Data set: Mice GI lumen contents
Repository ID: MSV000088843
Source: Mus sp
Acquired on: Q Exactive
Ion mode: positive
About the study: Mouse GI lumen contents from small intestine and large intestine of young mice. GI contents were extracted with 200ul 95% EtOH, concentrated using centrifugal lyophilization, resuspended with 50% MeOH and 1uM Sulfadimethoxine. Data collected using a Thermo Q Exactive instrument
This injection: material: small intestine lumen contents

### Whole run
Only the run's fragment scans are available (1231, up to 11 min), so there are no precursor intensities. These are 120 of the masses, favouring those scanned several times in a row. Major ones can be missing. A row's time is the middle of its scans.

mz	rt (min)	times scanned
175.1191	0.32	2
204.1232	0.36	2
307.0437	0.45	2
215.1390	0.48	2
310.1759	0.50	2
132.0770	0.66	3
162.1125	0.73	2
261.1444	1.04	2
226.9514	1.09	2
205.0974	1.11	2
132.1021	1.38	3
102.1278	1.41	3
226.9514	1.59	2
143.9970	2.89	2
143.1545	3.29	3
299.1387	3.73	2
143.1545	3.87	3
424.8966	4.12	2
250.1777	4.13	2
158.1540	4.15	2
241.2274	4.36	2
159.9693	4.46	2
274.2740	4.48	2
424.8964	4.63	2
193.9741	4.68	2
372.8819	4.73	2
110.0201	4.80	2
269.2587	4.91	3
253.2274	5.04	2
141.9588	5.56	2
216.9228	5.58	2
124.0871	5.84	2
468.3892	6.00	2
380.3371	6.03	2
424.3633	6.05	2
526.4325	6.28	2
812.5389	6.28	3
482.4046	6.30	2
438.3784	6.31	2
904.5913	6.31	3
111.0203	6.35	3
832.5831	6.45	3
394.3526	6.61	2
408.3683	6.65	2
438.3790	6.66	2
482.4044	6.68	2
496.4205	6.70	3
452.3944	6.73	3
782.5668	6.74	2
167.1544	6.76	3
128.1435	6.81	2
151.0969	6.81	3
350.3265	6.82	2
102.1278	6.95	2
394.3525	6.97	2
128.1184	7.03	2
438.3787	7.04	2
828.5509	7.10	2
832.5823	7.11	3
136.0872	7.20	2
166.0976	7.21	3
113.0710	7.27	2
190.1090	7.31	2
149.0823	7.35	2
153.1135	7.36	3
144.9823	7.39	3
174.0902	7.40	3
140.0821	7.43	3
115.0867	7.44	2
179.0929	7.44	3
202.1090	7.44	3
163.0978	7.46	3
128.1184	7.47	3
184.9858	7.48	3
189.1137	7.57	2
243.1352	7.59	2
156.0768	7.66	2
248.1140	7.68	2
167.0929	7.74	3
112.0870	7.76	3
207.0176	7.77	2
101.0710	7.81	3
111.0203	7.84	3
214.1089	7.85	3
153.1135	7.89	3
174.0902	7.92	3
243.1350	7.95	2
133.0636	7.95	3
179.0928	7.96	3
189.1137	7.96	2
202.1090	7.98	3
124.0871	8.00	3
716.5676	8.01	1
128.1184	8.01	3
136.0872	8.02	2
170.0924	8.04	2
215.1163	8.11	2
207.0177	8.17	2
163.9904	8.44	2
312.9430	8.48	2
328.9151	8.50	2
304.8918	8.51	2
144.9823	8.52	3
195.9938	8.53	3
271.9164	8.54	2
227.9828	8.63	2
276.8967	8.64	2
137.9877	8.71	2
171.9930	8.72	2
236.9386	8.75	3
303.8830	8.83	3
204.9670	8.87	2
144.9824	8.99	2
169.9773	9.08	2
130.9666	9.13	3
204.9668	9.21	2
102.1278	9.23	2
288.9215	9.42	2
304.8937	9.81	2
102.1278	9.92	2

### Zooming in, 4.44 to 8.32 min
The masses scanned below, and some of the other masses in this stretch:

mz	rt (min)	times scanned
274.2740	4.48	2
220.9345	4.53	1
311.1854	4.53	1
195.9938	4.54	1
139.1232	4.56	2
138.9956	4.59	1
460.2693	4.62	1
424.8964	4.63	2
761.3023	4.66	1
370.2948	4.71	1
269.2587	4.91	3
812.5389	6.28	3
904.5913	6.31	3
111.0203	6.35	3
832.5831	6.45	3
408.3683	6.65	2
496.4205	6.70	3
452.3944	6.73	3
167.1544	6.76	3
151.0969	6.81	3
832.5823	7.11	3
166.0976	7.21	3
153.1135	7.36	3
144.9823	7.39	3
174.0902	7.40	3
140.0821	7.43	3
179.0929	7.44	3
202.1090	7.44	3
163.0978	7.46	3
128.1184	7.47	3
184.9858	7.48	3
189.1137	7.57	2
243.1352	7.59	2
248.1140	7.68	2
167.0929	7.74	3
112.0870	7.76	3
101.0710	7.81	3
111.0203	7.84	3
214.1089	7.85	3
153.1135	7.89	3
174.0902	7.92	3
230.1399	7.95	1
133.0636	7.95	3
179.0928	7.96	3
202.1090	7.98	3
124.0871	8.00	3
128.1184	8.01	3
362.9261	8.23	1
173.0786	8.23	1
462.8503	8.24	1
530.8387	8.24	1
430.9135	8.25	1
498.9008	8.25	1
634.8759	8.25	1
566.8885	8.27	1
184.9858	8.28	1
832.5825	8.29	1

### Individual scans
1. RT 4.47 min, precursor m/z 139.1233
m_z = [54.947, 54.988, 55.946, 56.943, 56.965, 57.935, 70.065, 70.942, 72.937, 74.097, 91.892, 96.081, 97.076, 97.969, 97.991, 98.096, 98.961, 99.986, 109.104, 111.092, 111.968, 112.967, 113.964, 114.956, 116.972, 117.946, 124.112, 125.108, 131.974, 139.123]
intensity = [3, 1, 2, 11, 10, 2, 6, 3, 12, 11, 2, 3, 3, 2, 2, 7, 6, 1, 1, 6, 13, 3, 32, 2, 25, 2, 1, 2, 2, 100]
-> Ion formula probably C8H15N2+. The call may need more than this one scan.

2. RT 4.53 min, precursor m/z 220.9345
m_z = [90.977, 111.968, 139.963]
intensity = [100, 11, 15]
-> Reads as inorganic or metal-containing ion. (p = 0.80)

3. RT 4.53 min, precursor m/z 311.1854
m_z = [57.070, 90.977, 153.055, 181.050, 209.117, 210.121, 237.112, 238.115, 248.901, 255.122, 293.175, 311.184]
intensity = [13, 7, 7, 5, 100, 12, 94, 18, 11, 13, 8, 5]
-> C17H27O5+; most likely C17H26O5 as [M+H]+. No structure assigned. (p = 0.80).
Annotated peaks:
- 311.184 C17H27O5+ precursor
- 293.175 C17H25O4+ (loss of H2O)
- 255.122 C13H19O5+ (loss of C4H8)
- 237.112 C13H17O4+ (loss of C4H10O)
- 209.117 C12H17O3+ (loss of C5H10O2)
- 181.050 C9H9O4+ (loss of C8H18O)
- 153.055 C8H9O3+ (loss of C9H18O2)
- 57.070 C4H9+

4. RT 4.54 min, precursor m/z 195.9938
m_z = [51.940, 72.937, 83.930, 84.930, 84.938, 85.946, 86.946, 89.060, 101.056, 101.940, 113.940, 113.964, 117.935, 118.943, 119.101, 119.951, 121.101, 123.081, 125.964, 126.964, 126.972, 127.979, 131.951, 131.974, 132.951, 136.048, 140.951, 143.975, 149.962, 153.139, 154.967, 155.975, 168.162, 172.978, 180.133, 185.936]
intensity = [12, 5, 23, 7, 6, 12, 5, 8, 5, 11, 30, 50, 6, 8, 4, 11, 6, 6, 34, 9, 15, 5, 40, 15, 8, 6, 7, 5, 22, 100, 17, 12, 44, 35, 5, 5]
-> Reads as inorganic or metal-containing ion. (p = 0.80)

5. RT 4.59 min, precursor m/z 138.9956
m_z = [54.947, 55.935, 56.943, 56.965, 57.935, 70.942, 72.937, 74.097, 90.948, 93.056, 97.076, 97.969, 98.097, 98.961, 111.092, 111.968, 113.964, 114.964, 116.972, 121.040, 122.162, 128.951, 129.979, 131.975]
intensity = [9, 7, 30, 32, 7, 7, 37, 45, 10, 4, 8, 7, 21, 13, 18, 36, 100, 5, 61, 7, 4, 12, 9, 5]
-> Reads as inorganic or metal-containing ion. (p = 0.80)

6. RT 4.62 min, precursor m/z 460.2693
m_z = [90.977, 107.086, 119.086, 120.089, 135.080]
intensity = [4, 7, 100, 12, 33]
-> Ion formula probably C27H34N5O2+. A better scan would help confirm this. (p = 0.67).
Annotated peaks:
- 135.080 C9H11O+
- 119.086 C9H11+
- 107.086 C8H11+

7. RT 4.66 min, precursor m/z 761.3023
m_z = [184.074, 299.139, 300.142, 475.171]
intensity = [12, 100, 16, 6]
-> C39H45N4O12+; most likely C39H44N4O12 as [M+H]+. No structure assigned. (p = 0.81). Likely class: Tetrapyrroles and derivatives.
Annotated peaks:
- 475.171 C23H27N2O9+
- 299.139 C17H19N2O3+
Structure candidates for C39H44N4O12 [M+H]+, most likely first:
- Bilirubin glucuronide, C=CC1=C(C)C(=Cc2[nH]c(Cc3[nH]c(C=C4NC(=O)C(C)=C4C=C)c(C)c3CCC(=O)O)c(CCC(=O)OC3OC(C(=O)O)C(O)C(O)C3O)c2C)NC1=O, p=0.16
- mono(glucosyluronic acid)bilirubin, C=CC1=C(C)C(=Cc2[nH]c(Cc3[nH]c(C=C4NC(=O)C(C)=C4C=C)c(C)c3CCC(=O)OC3OC(C(=O)O)C(O)C(O)C3O)c(CCC(=O)O)c2C)NC1=O, p=0.15
- C=CC1=C(C)C(=Cc2[nH]c(Cc3[nH]c(C=C4NC(=O)C(C)=C4C=C)c(C)c3CCC(=O)O)c(CCC(=O)OC3C(O)OC(C(=O)O)C(O)C3O)c2C)NC1=O, p=0.05
- not listed, p=0.64

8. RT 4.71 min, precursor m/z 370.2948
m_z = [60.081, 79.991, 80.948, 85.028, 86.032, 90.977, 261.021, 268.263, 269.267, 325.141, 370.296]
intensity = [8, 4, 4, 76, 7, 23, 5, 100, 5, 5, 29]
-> Ion formula C21H40NO4+; adduct and structure open. (p = 0.99). Likely class: Fatty Acyls.
Annotated peaks:
- 370.296 C21H40NO4+ precursor
- 268.263 C17H34NO+ (loss of C4H6O3)
- 85.028 C4H5O2+
- 60.081 C3H10N+

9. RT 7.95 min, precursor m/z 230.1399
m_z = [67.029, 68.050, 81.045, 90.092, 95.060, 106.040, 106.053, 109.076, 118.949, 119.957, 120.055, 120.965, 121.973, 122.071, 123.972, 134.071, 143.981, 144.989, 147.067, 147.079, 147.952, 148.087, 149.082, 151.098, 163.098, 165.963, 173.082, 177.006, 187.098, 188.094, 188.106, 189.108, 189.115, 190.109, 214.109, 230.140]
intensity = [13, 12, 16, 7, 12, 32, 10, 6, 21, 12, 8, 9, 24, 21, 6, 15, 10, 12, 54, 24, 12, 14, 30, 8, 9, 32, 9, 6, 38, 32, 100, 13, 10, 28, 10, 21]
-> Ion formula C12H16N5+; adduct and structure open. Another ion of the same compound would help confirm this. (p = 0.91).
Annotated peaks:
- 230.140 C12H16N5+ precursor
- 214.109 C11H12N5+ (loss of CH4)
- 188.106 C10H12N4+•
- 188.094 C9H10N5+ (loss of C3H6)
- 187.098 C10H11N4+ (loss of C2H5N)
- 173.082 C9H9N4+ (loss of C3H7N)
- 163.098 C8H11N4+ (loss of C4H5N)
- 151.098 C7H11N4+ (loss of C5H5N)
- 149.082 C7H9N4+ (loss of C5H7N)
- 148.087 C8H10N3+ (loss of C4H6N2)
- 147.079 C8H9N3+•
- 147.067 C7H7N4+ (loss of C5H9N)
- 134.071 C7H8N3+ (loss of C5H8N2)
- 122.071 C6H8N3+ (loss of C6H8N2)
- 120.055 C6H6N3+ (loss of C6H10N2)
- 109.076 C6H9N2+ (loss of C6H7N3)
- 106.053 C6H6N2+•
- 106.040 C5H4N3+ (loss of C7H12N2)
- 95.060 C5H7N2+ (loss of C7H9N3)
- 81.045 C4H5N2+ (loss of C8H11N3)
- 68.050 C4H6N+ (loss of C8H10N4)
- 67.029 C3H3N2+ (loss of C9H13N3)

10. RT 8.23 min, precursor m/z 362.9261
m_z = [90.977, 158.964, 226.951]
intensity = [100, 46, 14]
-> Reads as salt cluster ion. (p = 0.94)

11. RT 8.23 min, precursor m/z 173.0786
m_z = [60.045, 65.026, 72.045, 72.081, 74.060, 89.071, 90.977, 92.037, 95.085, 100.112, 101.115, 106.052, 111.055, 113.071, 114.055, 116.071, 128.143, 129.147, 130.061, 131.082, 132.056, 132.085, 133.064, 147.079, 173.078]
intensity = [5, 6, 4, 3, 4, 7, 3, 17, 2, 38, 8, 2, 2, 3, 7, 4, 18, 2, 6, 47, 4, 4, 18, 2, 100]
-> Ion formula probably C6H14NaO4+. The call may need more than this one scan. Some main peaks are unassigned, so the spectrum may be mixed.

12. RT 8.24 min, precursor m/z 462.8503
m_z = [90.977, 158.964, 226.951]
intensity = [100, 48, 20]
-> Probably not a sample metabolite as such: salt cluster ion, C4H8O10Cl2Na6K+. (p = 0.87)

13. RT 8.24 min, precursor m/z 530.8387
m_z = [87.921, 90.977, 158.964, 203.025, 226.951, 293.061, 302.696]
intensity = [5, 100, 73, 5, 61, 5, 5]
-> Probably not a sample metabolite as such: salt cluster ion, C5H9O12Cl2Na7K+. (p = 0.85)

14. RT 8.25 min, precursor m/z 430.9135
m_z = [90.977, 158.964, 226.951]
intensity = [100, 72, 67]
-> Reads as salt cluster ion. (p = 0.84)

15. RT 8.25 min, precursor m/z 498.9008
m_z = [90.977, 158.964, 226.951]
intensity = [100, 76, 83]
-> Reads as salt cluster ion. (p = 0.96)

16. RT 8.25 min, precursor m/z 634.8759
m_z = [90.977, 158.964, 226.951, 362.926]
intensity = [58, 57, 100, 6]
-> Reads as salt cluster ion. (p = 0.80)

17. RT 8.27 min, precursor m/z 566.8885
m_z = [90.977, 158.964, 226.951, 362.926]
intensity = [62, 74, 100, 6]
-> Reads as salt cluster ion. (p = 0.80)

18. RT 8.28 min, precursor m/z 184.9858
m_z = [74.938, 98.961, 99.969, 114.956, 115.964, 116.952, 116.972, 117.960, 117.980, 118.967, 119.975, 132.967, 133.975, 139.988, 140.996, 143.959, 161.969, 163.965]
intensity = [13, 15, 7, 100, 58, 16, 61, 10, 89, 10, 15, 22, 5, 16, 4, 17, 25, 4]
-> Reads as inorganic or metal-containing ion. (p = 0.80)

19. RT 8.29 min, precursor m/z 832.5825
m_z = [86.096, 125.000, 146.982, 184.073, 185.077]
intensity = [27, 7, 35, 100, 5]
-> Ion formula probably C46H84NNaO8P+. (p = 0.81). Likely class: Glycerophospholipids.
Annotated peaks:
- 146.982 C2H5NaO4P+
- 86.096 C5H12N+

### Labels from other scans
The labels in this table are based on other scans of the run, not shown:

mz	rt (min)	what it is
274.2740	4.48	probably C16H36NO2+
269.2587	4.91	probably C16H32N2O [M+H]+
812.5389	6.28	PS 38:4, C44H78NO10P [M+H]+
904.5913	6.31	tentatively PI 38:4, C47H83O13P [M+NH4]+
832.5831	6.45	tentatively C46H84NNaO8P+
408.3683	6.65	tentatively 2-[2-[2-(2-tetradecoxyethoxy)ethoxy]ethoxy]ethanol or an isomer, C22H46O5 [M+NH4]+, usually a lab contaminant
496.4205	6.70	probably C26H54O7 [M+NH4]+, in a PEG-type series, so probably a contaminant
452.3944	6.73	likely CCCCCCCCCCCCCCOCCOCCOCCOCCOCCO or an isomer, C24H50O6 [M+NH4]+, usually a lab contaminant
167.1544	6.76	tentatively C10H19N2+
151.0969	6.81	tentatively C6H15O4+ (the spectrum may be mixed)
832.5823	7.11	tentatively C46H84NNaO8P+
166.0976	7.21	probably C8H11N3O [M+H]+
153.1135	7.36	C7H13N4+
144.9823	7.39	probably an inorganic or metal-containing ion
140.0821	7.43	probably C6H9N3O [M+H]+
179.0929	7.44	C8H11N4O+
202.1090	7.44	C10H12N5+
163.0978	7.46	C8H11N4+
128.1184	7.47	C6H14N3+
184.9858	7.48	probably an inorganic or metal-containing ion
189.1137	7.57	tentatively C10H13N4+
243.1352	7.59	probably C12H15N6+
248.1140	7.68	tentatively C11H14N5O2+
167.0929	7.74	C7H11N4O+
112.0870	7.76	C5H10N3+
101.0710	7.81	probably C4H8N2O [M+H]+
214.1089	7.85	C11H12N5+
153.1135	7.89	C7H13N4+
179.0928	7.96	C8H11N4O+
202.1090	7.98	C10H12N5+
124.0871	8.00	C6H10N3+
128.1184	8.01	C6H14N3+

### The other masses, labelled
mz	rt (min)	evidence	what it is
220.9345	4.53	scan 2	probably an inorganic or metal-containing ion
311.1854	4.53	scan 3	probably C17H26O5 [M+H]+
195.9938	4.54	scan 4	probably an inorganic or metal-containing ion
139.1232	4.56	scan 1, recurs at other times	tentatively C8H15N2+ (perhaps background, or a peak's tail)
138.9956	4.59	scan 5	probably an inorganic or metal-containing ion
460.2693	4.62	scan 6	tentatively C27H34N5O2+
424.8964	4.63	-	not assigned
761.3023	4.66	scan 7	probably C39H44N4O12 [M+H]+
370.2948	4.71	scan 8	C21H40NO4+
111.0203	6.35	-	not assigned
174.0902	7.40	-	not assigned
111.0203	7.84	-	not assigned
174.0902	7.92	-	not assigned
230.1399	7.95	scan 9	probably C12H16N5+
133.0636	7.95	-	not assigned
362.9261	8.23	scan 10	probably a salt cluster ion
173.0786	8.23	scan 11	tentatively C6H14NaO4+ (the spectrum may be mixed)
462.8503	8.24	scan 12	probably a salt cluster ion
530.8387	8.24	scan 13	probably a salt cluster ion
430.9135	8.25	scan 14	probably a salt cluster ion
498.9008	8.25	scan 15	probably a salt cluster ion
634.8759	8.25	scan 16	probably a salt cluster ion
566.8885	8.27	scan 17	probably a salt cluster ion
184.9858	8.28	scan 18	probably an inorganic or metal-containing ion
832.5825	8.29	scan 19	tentatively C46H84NNaO8P+